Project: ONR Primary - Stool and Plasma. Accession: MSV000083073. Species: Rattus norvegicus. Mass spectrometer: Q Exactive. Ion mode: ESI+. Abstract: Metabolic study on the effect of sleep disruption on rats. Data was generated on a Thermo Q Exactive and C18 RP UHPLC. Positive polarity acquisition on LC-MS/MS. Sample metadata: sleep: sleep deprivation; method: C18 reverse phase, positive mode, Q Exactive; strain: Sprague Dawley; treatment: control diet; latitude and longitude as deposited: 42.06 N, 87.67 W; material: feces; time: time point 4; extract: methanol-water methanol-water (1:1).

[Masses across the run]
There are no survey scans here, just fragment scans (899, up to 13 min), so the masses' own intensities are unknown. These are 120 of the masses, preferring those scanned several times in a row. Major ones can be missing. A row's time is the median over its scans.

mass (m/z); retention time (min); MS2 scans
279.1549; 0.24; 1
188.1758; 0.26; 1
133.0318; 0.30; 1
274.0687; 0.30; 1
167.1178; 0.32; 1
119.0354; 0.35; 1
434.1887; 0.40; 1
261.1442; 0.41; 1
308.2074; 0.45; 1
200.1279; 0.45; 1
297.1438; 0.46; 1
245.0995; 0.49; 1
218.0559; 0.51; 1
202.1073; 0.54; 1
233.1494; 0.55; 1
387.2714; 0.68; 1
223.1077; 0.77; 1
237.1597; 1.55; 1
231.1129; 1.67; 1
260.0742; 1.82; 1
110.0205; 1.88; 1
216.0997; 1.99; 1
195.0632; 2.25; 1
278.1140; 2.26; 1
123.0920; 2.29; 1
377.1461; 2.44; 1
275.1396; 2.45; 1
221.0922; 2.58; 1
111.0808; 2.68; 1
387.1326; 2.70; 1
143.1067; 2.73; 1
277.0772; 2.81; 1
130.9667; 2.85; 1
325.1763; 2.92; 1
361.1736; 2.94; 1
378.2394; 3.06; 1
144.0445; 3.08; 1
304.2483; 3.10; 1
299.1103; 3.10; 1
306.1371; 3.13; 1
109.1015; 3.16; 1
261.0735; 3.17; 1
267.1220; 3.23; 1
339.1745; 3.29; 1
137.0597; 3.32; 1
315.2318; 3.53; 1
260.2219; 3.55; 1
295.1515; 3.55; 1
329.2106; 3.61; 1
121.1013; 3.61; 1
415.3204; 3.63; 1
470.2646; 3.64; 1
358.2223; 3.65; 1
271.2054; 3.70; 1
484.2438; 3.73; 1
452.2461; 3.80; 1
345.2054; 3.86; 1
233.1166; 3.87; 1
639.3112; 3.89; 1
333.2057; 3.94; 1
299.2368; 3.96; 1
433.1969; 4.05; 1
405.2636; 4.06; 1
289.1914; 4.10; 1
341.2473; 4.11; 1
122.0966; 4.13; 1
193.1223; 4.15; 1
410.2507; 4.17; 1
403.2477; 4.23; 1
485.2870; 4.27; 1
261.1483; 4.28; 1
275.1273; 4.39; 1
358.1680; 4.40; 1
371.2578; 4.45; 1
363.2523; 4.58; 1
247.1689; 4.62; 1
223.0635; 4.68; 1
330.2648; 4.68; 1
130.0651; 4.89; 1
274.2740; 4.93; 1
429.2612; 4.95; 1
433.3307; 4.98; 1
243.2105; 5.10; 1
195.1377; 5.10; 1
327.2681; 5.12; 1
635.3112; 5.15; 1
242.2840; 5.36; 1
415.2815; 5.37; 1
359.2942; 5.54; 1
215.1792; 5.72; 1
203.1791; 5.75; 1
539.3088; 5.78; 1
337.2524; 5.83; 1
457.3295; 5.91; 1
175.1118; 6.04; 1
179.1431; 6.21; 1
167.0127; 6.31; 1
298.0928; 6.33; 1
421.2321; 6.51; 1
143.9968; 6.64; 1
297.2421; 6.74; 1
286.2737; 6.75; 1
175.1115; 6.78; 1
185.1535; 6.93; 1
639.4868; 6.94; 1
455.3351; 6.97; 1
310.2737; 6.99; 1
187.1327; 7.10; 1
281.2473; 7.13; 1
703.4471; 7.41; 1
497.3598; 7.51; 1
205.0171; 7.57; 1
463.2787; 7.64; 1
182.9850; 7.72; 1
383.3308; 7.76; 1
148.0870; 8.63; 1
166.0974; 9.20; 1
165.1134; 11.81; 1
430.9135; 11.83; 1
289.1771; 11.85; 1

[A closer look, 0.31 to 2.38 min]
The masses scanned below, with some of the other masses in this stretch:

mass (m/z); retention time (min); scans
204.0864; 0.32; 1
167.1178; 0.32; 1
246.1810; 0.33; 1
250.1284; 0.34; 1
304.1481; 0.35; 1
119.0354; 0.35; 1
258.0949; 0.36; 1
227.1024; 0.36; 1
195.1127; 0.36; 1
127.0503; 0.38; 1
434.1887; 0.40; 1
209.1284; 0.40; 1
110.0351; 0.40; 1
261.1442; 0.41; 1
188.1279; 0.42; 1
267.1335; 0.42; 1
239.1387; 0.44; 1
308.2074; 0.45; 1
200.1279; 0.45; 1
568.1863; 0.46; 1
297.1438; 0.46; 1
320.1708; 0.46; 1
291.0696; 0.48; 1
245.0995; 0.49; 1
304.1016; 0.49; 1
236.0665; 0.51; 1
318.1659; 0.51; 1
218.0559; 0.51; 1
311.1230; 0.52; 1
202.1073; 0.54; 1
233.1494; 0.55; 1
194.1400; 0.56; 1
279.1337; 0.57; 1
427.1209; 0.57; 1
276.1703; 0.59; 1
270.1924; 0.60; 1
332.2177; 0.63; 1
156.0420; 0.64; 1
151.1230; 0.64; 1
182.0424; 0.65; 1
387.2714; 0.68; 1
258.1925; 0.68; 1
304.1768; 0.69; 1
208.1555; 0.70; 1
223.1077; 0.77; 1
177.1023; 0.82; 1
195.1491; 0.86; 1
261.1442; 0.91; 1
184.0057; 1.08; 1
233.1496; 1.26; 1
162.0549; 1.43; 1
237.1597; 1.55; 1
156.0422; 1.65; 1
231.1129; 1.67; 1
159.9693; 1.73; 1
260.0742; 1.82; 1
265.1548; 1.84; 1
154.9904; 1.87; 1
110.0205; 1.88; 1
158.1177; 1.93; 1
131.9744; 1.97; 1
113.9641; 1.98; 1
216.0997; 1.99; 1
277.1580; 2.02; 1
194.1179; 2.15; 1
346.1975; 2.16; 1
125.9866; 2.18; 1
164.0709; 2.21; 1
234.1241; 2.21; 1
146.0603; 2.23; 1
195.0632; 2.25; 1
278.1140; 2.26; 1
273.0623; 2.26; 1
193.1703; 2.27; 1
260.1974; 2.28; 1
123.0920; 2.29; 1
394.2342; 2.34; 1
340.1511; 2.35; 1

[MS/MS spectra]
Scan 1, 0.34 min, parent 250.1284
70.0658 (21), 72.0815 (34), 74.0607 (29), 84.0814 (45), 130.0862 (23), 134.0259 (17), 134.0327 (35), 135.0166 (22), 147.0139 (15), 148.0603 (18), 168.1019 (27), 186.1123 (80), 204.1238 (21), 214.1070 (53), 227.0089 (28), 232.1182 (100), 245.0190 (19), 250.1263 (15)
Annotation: C10H20NO6+; most likely C10H19NO6 as [M+H]+. No structure assigned.
Chance of each structure for C10H19NO6 [M+H]+:
CC(C)C(NCC(=O)C(O)C(O)CO)C(=O)O 0.06
Conagenin, CC(O)C(C)C(O)C(=O)NC(C)(CO)C(=O)O 0.05
something else 0.89
Fragment ions:
250.1263 = C10H20NO6+ precursor
232.1182 = C10H18NO5+ (H2O lost)
214.1070 = C10H16NO4+ (2 H2O lost)
204.1238 = C9H18NO4+ (CH2O2 lost)
186.1123 = C9H16NO3+ (CH2O2 + H2O lost)
168.1019 = C9H14NO2+
148.0603 = C5H10NO4+ (C5H10O2 lost)
130.0862 = C6H12NO2+ (C4H8O4 lost)
84.0814 = C5H10N+ (C5H10O6 lost)
74.0607 = C3H8NO+ (C7H12O5 lost)
72.0815 = C4H10N+ (C6H10O6 lost)
70.0658 = C4H8N+ (C6H12O6 lost)

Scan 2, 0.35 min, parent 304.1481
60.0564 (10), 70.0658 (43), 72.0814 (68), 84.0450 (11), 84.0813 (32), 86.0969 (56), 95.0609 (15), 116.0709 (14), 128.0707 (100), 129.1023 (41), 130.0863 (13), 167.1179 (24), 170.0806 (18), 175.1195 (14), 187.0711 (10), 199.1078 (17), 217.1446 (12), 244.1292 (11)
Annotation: Fragments with one fitting formula: 167.1179 C9H15N2O+, 130.0863 C6H12NO2+, 129.1023 C6H13N2O+, 116.0709 C5H10NO2+, 95.0609 C5H7N2+, 86.0969 C5H12N+, 84.0813 C5H10N+, 84.0450 C4H6NO+. Often a marker: 86.0969 (leucine or isoleucine immonium), 84.0813 (lysine or pipecolate immonium); isomers are possible. No formula scored well. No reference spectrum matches.

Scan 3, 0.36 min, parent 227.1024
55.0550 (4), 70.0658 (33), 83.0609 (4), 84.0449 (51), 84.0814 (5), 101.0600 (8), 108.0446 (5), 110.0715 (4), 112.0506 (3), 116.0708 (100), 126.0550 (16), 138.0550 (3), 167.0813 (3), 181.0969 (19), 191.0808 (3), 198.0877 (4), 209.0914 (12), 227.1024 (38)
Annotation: [M+H]+ of C10H14N2O4. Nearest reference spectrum PyroGlu-Pro, O=C1CCC(C(=O)N2CCCC2C(=O)O)N1; the fit is partial, so an isomer is as likely.
Fragment ions:
227.1024 = C10H15N2O4+ precursor
209.0914 = C10H13N2O3+ (H2O lost)
181.0969 = C9H13N2O2+ (CH2O2 lost)
167.0813 = C8H11N2O2+ (C2H4O2 lost)
138.0550 = C7H8NO2+ (C3H7NO2 lost)
126.0550 = C6H8NO2+ (C4H7NO2 lost)
116.0708 = C5H10NO2+ (C5H5NO2 lost)
84.0814 = C5H10N+ (C5H5NO4 lost)
84.0449 = C4H6NO+ (C6H9NO3 lost)
70.0658 = C4H8N+ (C6H7NO4 lost)

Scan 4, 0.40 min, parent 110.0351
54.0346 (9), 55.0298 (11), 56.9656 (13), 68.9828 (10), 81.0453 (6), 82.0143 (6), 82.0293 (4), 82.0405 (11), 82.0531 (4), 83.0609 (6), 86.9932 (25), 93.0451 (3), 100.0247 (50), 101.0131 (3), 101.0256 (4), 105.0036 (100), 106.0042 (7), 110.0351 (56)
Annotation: Ion formula C4H4N3O+; adduct and structure open. May be an in-source fragment. Much of the strong signal is not assigned to this ion.

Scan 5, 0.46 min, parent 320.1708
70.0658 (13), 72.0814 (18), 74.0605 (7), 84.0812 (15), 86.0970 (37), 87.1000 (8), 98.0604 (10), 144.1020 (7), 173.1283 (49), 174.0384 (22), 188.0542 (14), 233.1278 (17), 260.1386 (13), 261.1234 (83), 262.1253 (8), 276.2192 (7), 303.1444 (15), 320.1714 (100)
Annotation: [M+H]+ of C15H21N5O3; a weak lead is N=C(N)NCCCC1NC(=O)C(Cc2ccc(O)cc2)NC1=O or something close to it.
Fragment ions:
320.1714 = C15H22N5O3+ precursor
261.1234 = C14H17N2O3+ (CH5N3 lost)
233.1278 = C11H15N5O+•
173.1283 = C8H17N2O2+ (C7H5N3O lost)
144.1020 = C7H14NO2+ (C8H8N4O lost)
98.0604 = C5H8NO+
86.0970 = C5H12N+
84.0812 = C5H10N+
74.0605 = C3H8NO+
72.0814 = C4H10N+
70.0658 = C4H8N+

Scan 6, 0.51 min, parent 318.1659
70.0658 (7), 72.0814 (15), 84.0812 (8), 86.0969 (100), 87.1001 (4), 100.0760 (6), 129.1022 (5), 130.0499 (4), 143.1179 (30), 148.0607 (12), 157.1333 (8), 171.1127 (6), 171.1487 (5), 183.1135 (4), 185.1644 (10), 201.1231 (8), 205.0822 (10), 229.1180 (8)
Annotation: C13H24N3O6+; most likely C13H23N3O6 as [M+H]+. No structure assigned. Likely class: Polypeptides.
Fragment ions:
229.1180 = C10H17N2O4+ (C3H7NO2 lost)
205.0822 = C7H13N2O5+ (C6H11NO lost)
201.1231 = C9H17N2O3+ (C4H7NO3 lost)
185.1644 = C10H21N2O+ (C3H3NO5 lost)
171.1487 = C9H19N2O+ (C4H5NO5 lost)
171.1127 = C8H15N2O2+ (C5H9NO4 lost)
157.1333 = C8H17N2O+ (C5H7NO5 lost)
148.0607 = C5H10NO4+ (C8H14N2O2 lost)
143.1179 = C7H15N2O+ (C6H9NO5 lost)
129.1022 = C6H13N2O+ (C7H11NO5 lost)
100.0760 = C5H10NO+
86.0969 = C5H12N+
84.0812 = C5H10N+
72.0814 = C4H10N+
70.0658 = C4H8N+

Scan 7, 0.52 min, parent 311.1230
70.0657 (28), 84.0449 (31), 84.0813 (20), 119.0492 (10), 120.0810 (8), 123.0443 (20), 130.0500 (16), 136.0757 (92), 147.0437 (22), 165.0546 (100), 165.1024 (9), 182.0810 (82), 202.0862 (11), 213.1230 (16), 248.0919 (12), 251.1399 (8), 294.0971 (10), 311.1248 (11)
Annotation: Formula C14H18N2O6, ion [M+H]+. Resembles Glutamyltyrosine (NC(CCC(O)=NC(Cc1ccc(O)cc1)C(=O)O)C(=O)O) but not peak for peak; possibly an isomer.
Fragment ions:
311.1248 = C14H19N2O6+ precursor
294.0971 = C14H16NO6+ (NH3 lost)
248.0919 = C13H14NO4+ (CH5NO2 lost)
202.0862 = C12H12NO2+ (C2H7NO4 lost)
182.0810 = C9H12NO3+ (C5H7NO3 lost)
165.0546 = C9H9O3+ (C5H10N2O3 lost)
147.0437 = C9H7O2+ (C5H12N2O4 lost)
136.0757 = C8H10NO+ (C6H9NO5 lost)
130.0500 = C5H8NO3+ (C9H11NO3 lost)
123.0443 = C7H7O2+ (C7H12N2O4 lost)
119.0492 = C8H7O+ (C6H12N2O5 lost)
84.0449 = C4H6NO+

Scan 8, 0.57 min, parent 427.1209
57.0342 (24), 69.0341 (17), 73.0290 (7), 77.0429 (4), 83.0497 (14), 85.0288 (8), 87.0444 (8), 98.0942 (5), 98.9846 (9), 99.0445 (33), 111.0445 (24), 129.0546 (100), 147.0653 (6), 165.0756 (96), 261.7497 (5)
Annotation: Formula candidates: C17H24NaO11+, score 0.61; C23H23O6S+, score 0.25; C12H28O14P+, score 0.13. The first would be C17H24O11 as [M+Na]+. If C17H24NaO11+: assigned product ions: 165.0756 C6H13O5+, 147.0653 C6H11O4+, 129.0546 C6H9O3+, 111.0445 C6H7O2+, 99.0445 C5H7O2+, 87.0444 C4H7O2+, 85.0288 C4H5O2+, 83.0497 C5H7O+, 73.0290 C3H5O2+, 69.0341 C4H5O+, 57.0342 C3H5O+. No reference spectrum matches.

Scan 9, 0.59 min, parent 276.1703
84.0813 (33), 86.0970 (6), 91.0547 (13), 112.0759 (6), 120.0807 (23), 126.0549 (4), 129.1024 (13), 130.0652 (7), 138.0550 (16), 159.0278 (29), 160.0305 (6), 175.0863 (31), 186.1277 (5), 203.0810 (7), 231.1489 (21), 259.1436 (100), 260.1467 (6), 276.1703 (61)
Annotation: Ion formula C15H22N3O2+; adduct and structure open.
Chance of each structure for C15H21N3O2 [M+H]+:
3-(4-aminobutyl)-6-benzylpiperazine-2,5-dione, NCCCCC1NC(=O)C(Cc2ccccc2)NC1=O 0.41
something else 0.59
Fragment ions:
276.1703 = C15H22N3O2+ precursor
259.1436 = C15H19N2O2+ (NH3 lost)
231.1489 = C14H19N2O+ (CH3NO lost)
203.0810 = C11H11N2O2+ (C4H11N lost)
186.1277 = C13H16N+ (C2H6N2O2 lost)
175.0863 = C10H11N2O+ (C5H11NO lost)
138.0550 = C7H8NO2+ (C8H14N2 lost)
130.0652 = C9H8N+ (C6H14N2O2 lost)
129.1024 = C6H13N2O+ (C9H9NO lost)
126.0549 = C6H8NO2+ (C9H14N2 lost)
120.0807 = C8H10N+ (C7H12N2O2 lost)
112.0759 = C6H10NO+ (C9H12N2O lost)
91.0547 = C7H7+ (C8H15N3O2 lost)
86.0970 = C5H12N+ (C10H10N2O2 lost)
84.0813 = C5H10N+ (C10H12N2O2 lost)

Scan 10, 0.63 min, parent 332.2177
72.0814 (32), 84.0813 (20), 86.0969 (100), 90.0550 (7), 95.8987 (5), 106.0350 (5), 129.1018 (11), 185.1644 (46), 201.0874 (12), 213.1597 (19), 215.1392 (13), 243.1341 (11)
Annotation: C15H30N3O5+; most likely C15H29N3O5 as [M+H]+. No structure assigned.
Chance of each structure for C15H29N3O5 [M+H]+:
Leu-Val-Thr, CC(C)CC(N)C(=O)NC(C(=O)NC(C(=O)O)C(C)O)C(C)C 0.09
Ile-Val-Thr, CCC(C)C(N)C(=O)NC(C(=O)NC(C(=O)O)C(C)O)C(C)C 0.03
something else 0.88
Fragment ions:
243.1341 = C11H19N2O4+ (C4H11NO lost)
215.1392 = C10H19N2O3+ (C5H11NO2 lost)
213.1597 = C11H21N2O2+ (C4H9NO3 lost)
201.0874 = C8H13N2O4+ (C7H17NO lost)
185.1644 = C10H21N2O+ (C5H9NO4 lost)
129.1018 = C6H13N2O+
90.0550 = C3H8NO2+
86.0969 = C5H12N+
84.0813 = C5H10N+
72.0814 = C4H10N+

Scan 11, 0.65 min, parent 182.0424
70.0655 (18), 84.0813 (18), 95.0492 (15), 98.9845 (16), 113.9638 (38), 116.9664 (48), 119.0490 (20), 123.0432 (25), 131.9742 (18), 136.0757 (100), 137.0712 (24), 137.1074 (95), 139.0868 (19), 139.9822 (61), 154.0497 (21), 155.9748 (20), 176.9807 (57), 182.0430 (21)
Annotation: Fragments with one fitting formula: 70.0655 C4H8N+. Often a marker: 70.0655 (proline immonium); isomers are possible. No formula scored well. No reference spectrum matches.

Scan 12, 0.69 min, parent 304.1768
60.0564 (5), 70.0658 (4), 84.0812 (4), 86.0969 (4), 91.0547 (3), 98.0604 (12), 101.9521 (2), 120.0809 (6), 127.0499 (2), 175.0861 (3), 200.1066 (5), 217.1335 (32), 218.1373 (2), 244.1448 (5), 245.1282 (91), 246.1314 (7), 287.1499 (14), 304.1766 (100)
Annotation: Ion formula C15H22N5O2+; adduct and structure open.
Fragment ions:
304.1766 = C15H22N5O2+ precursor
287.1499 = C15H19N4O2+ (NH3 lost)
245.1282 = C14H17N2O2+ (CH5N3 lost)
244.1448 = C14H18N3O+ (CH4N2O lost)
217.1335 = C13H17N2O+ (C2H5N3O lost)
200.1066 = C13H14NO+ (C2H8N4O lost)
120.0809 = C8H10N+ (C7H12N4O2 lost)
98.0604 = C5H8NO+
86.0969 = C5H12N+
84.0812 = C5H10N+
70.0658 = C4H8N+

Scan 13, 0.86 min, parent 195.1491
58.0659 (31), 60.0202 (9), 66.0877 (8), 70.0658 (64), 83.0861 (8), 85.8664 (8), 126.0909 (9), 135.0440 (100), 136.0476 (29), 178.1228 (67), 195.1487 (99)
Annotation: Ion formula C11H19N2O+; adduct and structure open.
Fragment ions:
195.1487 = C11H19N2O+ precursor
178.1228 = C11H16NO+ (NH3 lost)
126.0909 = C7H12NO+ (C4H7N lost)
83.0861 = C6H11+ (C5H8N2O lost)
70.0658 = C4H8N+ (C7H11NO lost)
58.0659 = C3H8N+ (C8H11NO lost)

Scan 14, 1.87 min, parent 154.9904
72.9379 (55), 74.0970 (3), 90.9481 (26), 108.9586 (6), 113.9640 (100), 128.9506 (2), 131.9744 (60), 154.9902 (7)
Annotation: Reads as inorganic or metal-containing ion.

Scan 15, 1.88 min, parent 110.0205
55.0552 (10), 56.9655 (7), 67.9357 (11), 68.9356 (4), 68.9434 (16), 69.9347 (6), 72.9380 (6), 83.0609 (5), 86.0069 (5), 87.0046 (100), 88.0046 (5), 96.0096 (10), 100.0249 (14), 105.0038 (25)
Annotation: Reads as inorganic or metal-containing ion. A better scan would help confirm this.

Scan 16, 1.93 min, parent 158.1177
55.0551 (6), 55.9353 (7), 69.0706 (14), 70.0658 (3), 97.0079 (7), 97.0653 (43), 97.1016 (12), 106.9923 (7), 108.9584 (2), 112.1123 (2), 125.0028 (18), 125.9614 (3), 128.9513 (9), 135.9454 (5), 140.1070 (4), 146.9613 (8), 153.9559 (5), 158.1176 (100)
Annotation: C8H16NO2+; most likely C8H15NO2 as [M+H]+. No structure assigned. A better scan would help confirm this.
Fragment ions:
158.1176 = C8H16NO2+ precursor
140.1070 = C8H14NO+ (H2O lost)
112.1123 = C7H14N+ (CH2O2 lost)
97.1016 = C7H13+ (CH3NO2 lost)
97.0653 = C6H9O+ (C2H7NO lost)
70.0658 = C4H8N+ (C4H8O2 lost)
69.0706 = C5H9+ (C3H7NO2 lost)
55.0551 = C4H7+ (C4H9NO2 lost)

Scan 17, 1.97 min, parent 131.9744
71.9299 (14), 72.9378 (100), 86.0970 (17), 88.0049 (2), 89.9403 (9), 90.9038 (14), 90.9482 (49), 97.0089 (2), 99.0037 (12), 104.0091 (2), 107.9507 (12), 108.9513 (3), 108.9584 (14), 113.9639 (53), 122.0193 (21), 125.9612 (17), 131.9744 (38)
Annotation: Reads as inorganic or metal-containing ion.

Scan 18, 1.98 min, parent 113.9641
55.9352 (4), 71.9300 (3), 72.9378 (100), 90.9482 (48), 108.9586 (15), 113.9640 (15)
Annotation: Probably not a sample metabolite as such: iron adduct ion, FeC2H4NO+.

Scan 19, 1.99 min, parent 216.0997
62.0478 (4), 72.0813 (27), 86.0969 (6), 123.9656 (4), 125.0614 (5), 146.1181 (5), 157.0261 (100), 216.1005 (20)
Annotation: Ion formula C11H15NNaO2+; adduct and structure open. A better scan would help confirm this.
Fragment ions:
216.1005 = C11H15NNaO2+ precursor
157.0261 = C8H6NaO2+ (C3H9N lost)
86.0969 = C5H12N+ (C6H3NaO2 lost)
72.0813 = C4H10N+ (C7H5NaO2 lost)

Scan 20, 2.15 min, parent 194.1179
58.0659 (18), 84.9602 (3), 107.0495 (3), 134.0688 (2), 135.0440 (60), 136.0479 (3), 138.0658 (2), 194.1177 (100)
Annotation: Tentatively (4-carboxyphenyl)methyl-trimethylazanium, C[N+](C)(C)Cc1ccc(C(=O)O)cc1 (C11H16NO2, [M]+).
Chance of each structure for C11H16NO2 [M]+:
(4-carboxyphenyl)methyl-trimethylazanium, C[N+](C)(C)Cc1ccc(C(=O)O)cc1 0.57
(3-carboxyphenyl)methyl-trimethylazanium, C[N+](C)(C)Cc1cccc(C(=O)O)c1 0.06
something else 0.37
Fragment ions:
194.1177 = C11H16NO2+ precursor
135.0440 = C8H7O2+ (C3H9N lost)
107.0495 = C7H7O+ (C4H9NO lost)
58.0659 = C3H8N+ (C8H8O2 lost)

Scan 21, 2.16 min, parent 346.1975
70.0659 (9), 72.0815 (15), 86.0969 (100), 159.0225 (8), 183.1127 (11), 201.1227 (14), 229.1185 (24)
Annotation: [M+H]+ of C15H27N3O6; a weak lead is Ile-Asp-Val, CCC(C)C(N)C(=O)NC(CC(=O)O)C(=O)NC(C(=O)O)C(C)C or something close to it. Likely class: Polypeptides.
Chance of each structure for C15H27N3O6 [M+H]+:
Ile-Asp-Val, CCC(C)C(N)C(=O)NC(CC(=O)O)C(=O)NC(C(=O)O)C(C)C 0.29
Leu-Asp-Val, CC(C)CC(N)C(=O)NC(CC(=O)O)C(=O)NC(C(=O)O)C(C)C 0.17
something else 0.54
Fragment ions:
229.1185 = C10H17N2O4+ (C5H11NO2 lost)
201.1227 = C9H17N2O3+ (C6H11NO3 lost)
183.1127 = C9H15N2O2+ (C6H13NO4 lost)
86.0969 = C5H12N+
72.0815 = C4H10N+
70.0659 = C4H8N+

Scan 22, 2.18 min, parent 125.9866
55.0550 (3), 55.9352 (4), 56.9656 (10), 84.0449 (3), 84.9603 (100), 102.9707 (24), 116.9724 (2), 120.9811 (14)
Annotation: Probably not a sample metabolite as such: calcium adduct ion, CaC3H4NO2+.

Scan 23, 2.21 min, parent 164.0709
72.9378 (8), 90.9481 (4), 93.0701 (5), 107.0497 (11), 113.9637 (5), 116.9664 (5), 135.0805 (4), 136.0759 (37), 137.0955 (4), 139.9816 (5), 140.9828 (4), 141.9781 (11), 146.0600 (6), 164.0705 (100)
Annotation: Best ion formula, uncertain: C9H10NO2+.
Chance of each structure for C9H9NO2 [M+H]+:
O=CNC=Cc1ccc(O)cc1 0.10
6-methyl-4H-1,2-benzoxazin-3-one, Cc1ccc2c(c1)CC(=O)NO2 0.05
something else 0.85
Fragment ions:
164.0705 = C9H10NO2+ precursor
146.0600 = C9H8NO+ (H2O lost)
136.0759 = C8H10NO+ (CO lost)
107.0497 = C7H7O+ (C2H3NO lost)
93.0701 = C7H9+ (C2HNO2 lost)

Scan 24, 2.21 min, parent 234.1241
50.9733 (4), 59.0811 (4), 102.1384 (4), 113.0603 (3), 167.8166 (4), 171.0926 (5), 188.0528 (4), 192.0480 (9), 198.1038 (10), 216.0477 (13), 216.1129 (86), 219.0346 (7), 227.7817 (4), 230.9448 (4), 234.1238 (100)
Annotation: C12H16N3O2+; most likely C12H15N3O2 as [M+H]+. No structure assigned. A better scan would help confirm this.
Fragment ions:
234.1238 = C12H16N3O2+ precursor
216.1129 = C12H14N3O+ (H2O lost)
198.1038 = C12H12N3+ (2 H2O lost)
171.0926 = C11H11N2+ (CH5NO2 lost)
113.0603 = C6H9O2+ (C6H7N3 lost)

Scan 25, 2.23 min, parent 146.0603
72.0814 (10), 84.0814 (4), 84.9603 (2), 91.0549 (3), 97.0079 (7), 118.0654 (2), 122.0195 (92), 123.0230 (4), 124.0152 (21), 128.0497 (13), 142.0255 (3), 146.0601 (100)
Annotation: Ion formula C9H8NO+; adduct and structure open.

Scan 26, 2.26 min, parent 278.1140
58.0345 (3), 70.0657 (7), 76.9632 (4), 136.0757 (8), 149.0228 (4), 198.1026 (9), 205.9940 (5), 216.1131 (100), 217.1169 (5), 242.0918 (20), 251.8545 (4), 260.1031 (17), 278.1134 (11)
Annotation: C13H16N3O4+; most likely C13H15N3O4 as [M+H]+. No structure assigned.
Fragment ions:
278.1134 = C13H16N3O4+ precursor
260.1031 = C13H14N3O3+ (H2O lost)
242.0918 = C13H12N3O2+ (2 H2O lost)
216.1131 = C12H14N3O+ (CH2O3 lost)
198.1026 = C12H12N3+ (CH4O4 lost)
136.0757 = C8H10NO+ (C5H6N2O3 lost)
70.0657 = C4H8N+

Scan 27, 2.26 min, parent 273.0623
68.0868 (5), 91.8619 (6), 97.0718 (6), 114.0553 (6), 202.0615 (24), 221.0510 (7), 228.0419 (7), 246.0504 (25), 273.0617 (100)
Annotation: Best ion formula, uncertain: C12H9N4O4+. A better scan would help confirm this.
Chance of each structure for C12H8N4O4 [M+H]+:
10-methyl-2,4-dioxobenzo[g]pteridine-7-carboxylic acid, Cn1c2nc(=O)[nH]c(=O)c-2nc2cc(C(=O)O)ccc21 0.07
8-methyl-2,4-dioxo-1H-benzo[g]pteridine-7-carboxylic acid, Cc1cc2nc3[nH]c(=O)[nH]c(=O)c3nc2cc1C(=O)O 0.04
7-methyl-2,4-dioxo-1H-benzo[g]pteridine-8-carboxylic acid, Cc1cc2nc3c(=O)[nH]c(=O)[nH]c3nc2cc1C(=O)O 0.03
something else 0.86
Fragment ions:
273.0617 = C12H9N4O4+ precursor
246.0504 = C11H8N3O4+ (HCN lost)
202.0615 = C10H8N3O2+ (C2HNO2 lost)

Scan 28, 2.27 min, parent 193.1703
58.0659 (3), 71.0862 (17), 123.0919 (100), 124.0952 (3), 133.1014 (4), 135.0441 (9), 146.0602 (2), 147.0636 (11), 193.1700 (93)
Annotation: Best ion formula, uncertain: C12H21N2+.
Fragment ions:
193.1700 = C12H21N2+ precursor
133.1014 = C10H13+ (C2H8N2 lost)
123.0919 = C7H11N2+ (C5H10 lost)
71.0862 = C5H11+ (C7H10N2 lost)

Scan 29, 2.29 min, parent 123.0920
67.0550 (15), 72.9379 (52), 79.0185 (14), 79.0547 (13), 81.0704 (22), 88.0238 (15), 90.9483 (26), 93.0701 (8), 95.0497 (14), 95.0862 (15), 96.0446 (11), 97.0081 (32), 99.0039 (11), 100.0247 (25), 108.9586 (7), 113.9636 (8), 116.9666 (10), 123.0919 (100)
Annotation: Best ion formula, uncertain: C7H11N2+. The call may need more than this one scan.

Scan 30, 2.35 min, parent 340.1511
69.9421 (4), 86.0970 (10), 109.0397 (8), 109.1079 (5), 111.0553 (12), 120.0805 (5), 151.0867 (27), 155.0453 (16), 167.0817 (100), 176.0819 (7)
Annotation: Fragments with one fitting formula: 167.0817 C8H11N2O2+, 155.0453 C6H7N2O3+, 151.0867 C8H11N2O+, 120.0805 C8H10N+, 111.0553 C5H7N2O+, 109.0397 C5H5N2O+, 86.0970 C5H12N+. Formula candidates: C15H22N3O6+, score 0.09. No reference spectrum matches.

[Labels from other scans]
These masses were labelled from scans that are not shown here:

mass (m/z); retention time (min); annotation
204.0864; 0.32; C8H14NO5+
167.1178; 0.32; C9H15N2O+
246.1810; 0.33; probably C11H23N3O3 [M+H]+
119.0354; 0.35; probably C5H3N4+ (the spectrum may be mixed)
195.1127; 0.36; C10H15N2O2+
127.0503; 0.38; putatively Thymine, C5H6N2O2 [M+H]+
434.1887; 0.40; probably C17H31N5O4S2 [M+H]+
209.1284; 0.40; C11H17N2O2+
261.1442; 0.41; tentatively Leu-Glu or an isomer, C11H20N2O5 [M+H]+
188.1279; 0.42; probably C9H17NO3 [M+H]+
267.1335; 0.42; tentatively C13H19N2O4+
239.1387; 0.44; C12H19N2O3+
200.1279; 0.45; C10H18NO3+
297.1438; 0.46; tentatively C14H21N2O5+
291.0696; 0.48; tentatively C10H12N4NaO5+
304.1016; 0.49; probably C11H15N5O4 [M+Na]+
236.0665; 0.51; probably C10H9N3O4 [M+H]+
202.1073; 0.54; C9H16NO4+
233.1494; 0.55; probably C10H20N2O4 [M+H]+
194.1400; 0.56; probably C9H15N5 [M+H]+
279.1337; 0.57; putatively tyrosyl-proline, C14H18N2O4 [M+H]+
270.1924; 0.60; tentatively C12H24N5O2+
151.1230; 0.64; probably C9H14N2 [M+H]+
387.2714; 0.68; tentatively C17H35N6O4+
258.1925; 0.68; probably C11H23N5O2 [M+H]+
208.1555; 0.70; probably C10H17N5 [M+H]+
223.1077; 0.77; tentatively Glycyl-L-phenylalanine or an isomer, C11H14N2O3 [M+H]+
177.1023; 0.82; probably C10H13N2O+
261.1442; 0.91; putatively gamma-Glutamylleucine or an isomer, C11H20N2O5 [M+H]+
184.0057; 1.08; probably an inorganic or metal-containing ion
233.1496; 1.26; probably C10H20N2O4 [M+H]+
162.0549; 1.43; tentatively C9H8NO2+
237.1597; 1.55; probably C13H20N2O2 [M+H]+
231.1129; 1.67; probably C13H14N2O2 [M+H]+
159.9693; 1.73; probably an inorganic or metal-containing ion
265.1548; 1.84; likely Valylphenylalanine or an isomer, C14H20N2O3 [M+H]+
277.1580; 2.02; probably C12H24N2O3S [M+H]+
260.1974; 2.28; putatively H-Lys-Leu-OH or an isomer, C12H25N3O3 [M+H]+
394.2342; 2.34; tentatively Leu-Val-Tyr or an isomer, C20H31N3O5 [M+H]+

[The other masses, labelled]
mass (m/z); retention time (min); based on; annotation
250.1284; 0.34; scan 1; probably C10H19NO6 [M+H]+
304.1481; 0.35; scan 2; unknown
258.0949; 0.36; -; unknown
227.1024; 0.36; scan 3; tentatively PyroGlu-Pro or an isomer, C10H14N2O4 [M+H]+
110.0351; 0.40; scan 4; probably C4H4N3O+ (the spectrum may be mixed)
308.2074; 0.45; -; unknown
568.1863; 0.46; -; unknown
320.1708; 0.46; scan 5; tentatively N=C(N)NCCCC1NC(=O)C(Cc2ccc(O)cc2)NC1=O or an isomer, C15H21N5O3 [M+H]+
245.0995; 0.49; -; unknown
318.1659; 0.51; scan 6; probably C13H23N3O6 [M+H]+
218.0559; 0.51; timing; probably [M+H-H2O]+ of the molecule that gives 236.0665 (C10H9N3O4)
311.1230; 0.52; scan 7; tentatively Glutamyltyrosine or an isomer, C14H18N2O6 [M+H]+
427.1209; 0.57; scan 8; unknown
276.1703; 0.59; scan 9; C15H22N3O2+
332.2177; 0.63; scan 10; probably C15H29N3O5 [M+H]+
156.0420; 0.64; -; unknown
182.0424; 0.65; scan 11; unknown
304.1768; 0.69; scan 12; C15H22N5O2+
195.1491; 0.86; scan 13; C11H19N2O+
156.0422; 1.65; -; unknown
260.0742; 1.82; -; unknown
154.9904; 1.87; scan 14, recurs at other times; probably an inorganic or metal-containing ion (perhaps background, or a peak's tail)
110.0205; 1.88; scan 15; probably an inorganic or metal-containing ion
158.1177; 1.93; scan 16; probably C8H15NO2 [M+H]+
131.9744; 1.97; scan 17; probably an inorganic or metal-containing ion
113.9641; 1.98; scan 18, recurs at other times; probably an iron adduct ion (perhaps background, or a peak's tail)
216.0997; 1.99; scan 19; probably C11H15NNaO2+
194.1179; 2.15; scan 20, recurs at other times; tentatively (4-carboxyphenyl)methyl-trimethylazanium, C11H16NO2 [M]+, usually a lab contaminant (perhaps background, or a peak's tail)
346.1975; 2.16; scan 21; tentatively Ile-Asp-Val or an isomer, C15H27N3O6 [M+H]+
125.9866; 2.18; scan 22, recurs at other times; probably a calcium adduct ion (perhaps background, or a peak's tail)
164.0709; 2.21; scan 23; tentatively C9H10NO2+
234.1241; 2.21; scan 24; probably C12H15N3O2 [M+H]+
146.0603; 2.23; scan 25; probably C9H8NO+
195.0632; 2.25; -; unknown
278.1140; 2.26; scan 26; probably C13H15N3O4 [M+H]+
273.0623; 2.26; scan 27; tentatively C12H9N4O4+
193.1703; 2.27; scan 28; tentatively C12H21N2+
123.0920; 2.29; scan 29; tentatively C7H11N2+
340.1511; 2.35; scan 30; unknown

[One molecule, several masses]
- At 0.51 min, 2 masses probably come from one molecule, C10H9N3O4: 236.0665 [M+H]+ and 218.0559 [M+H-H2O]+.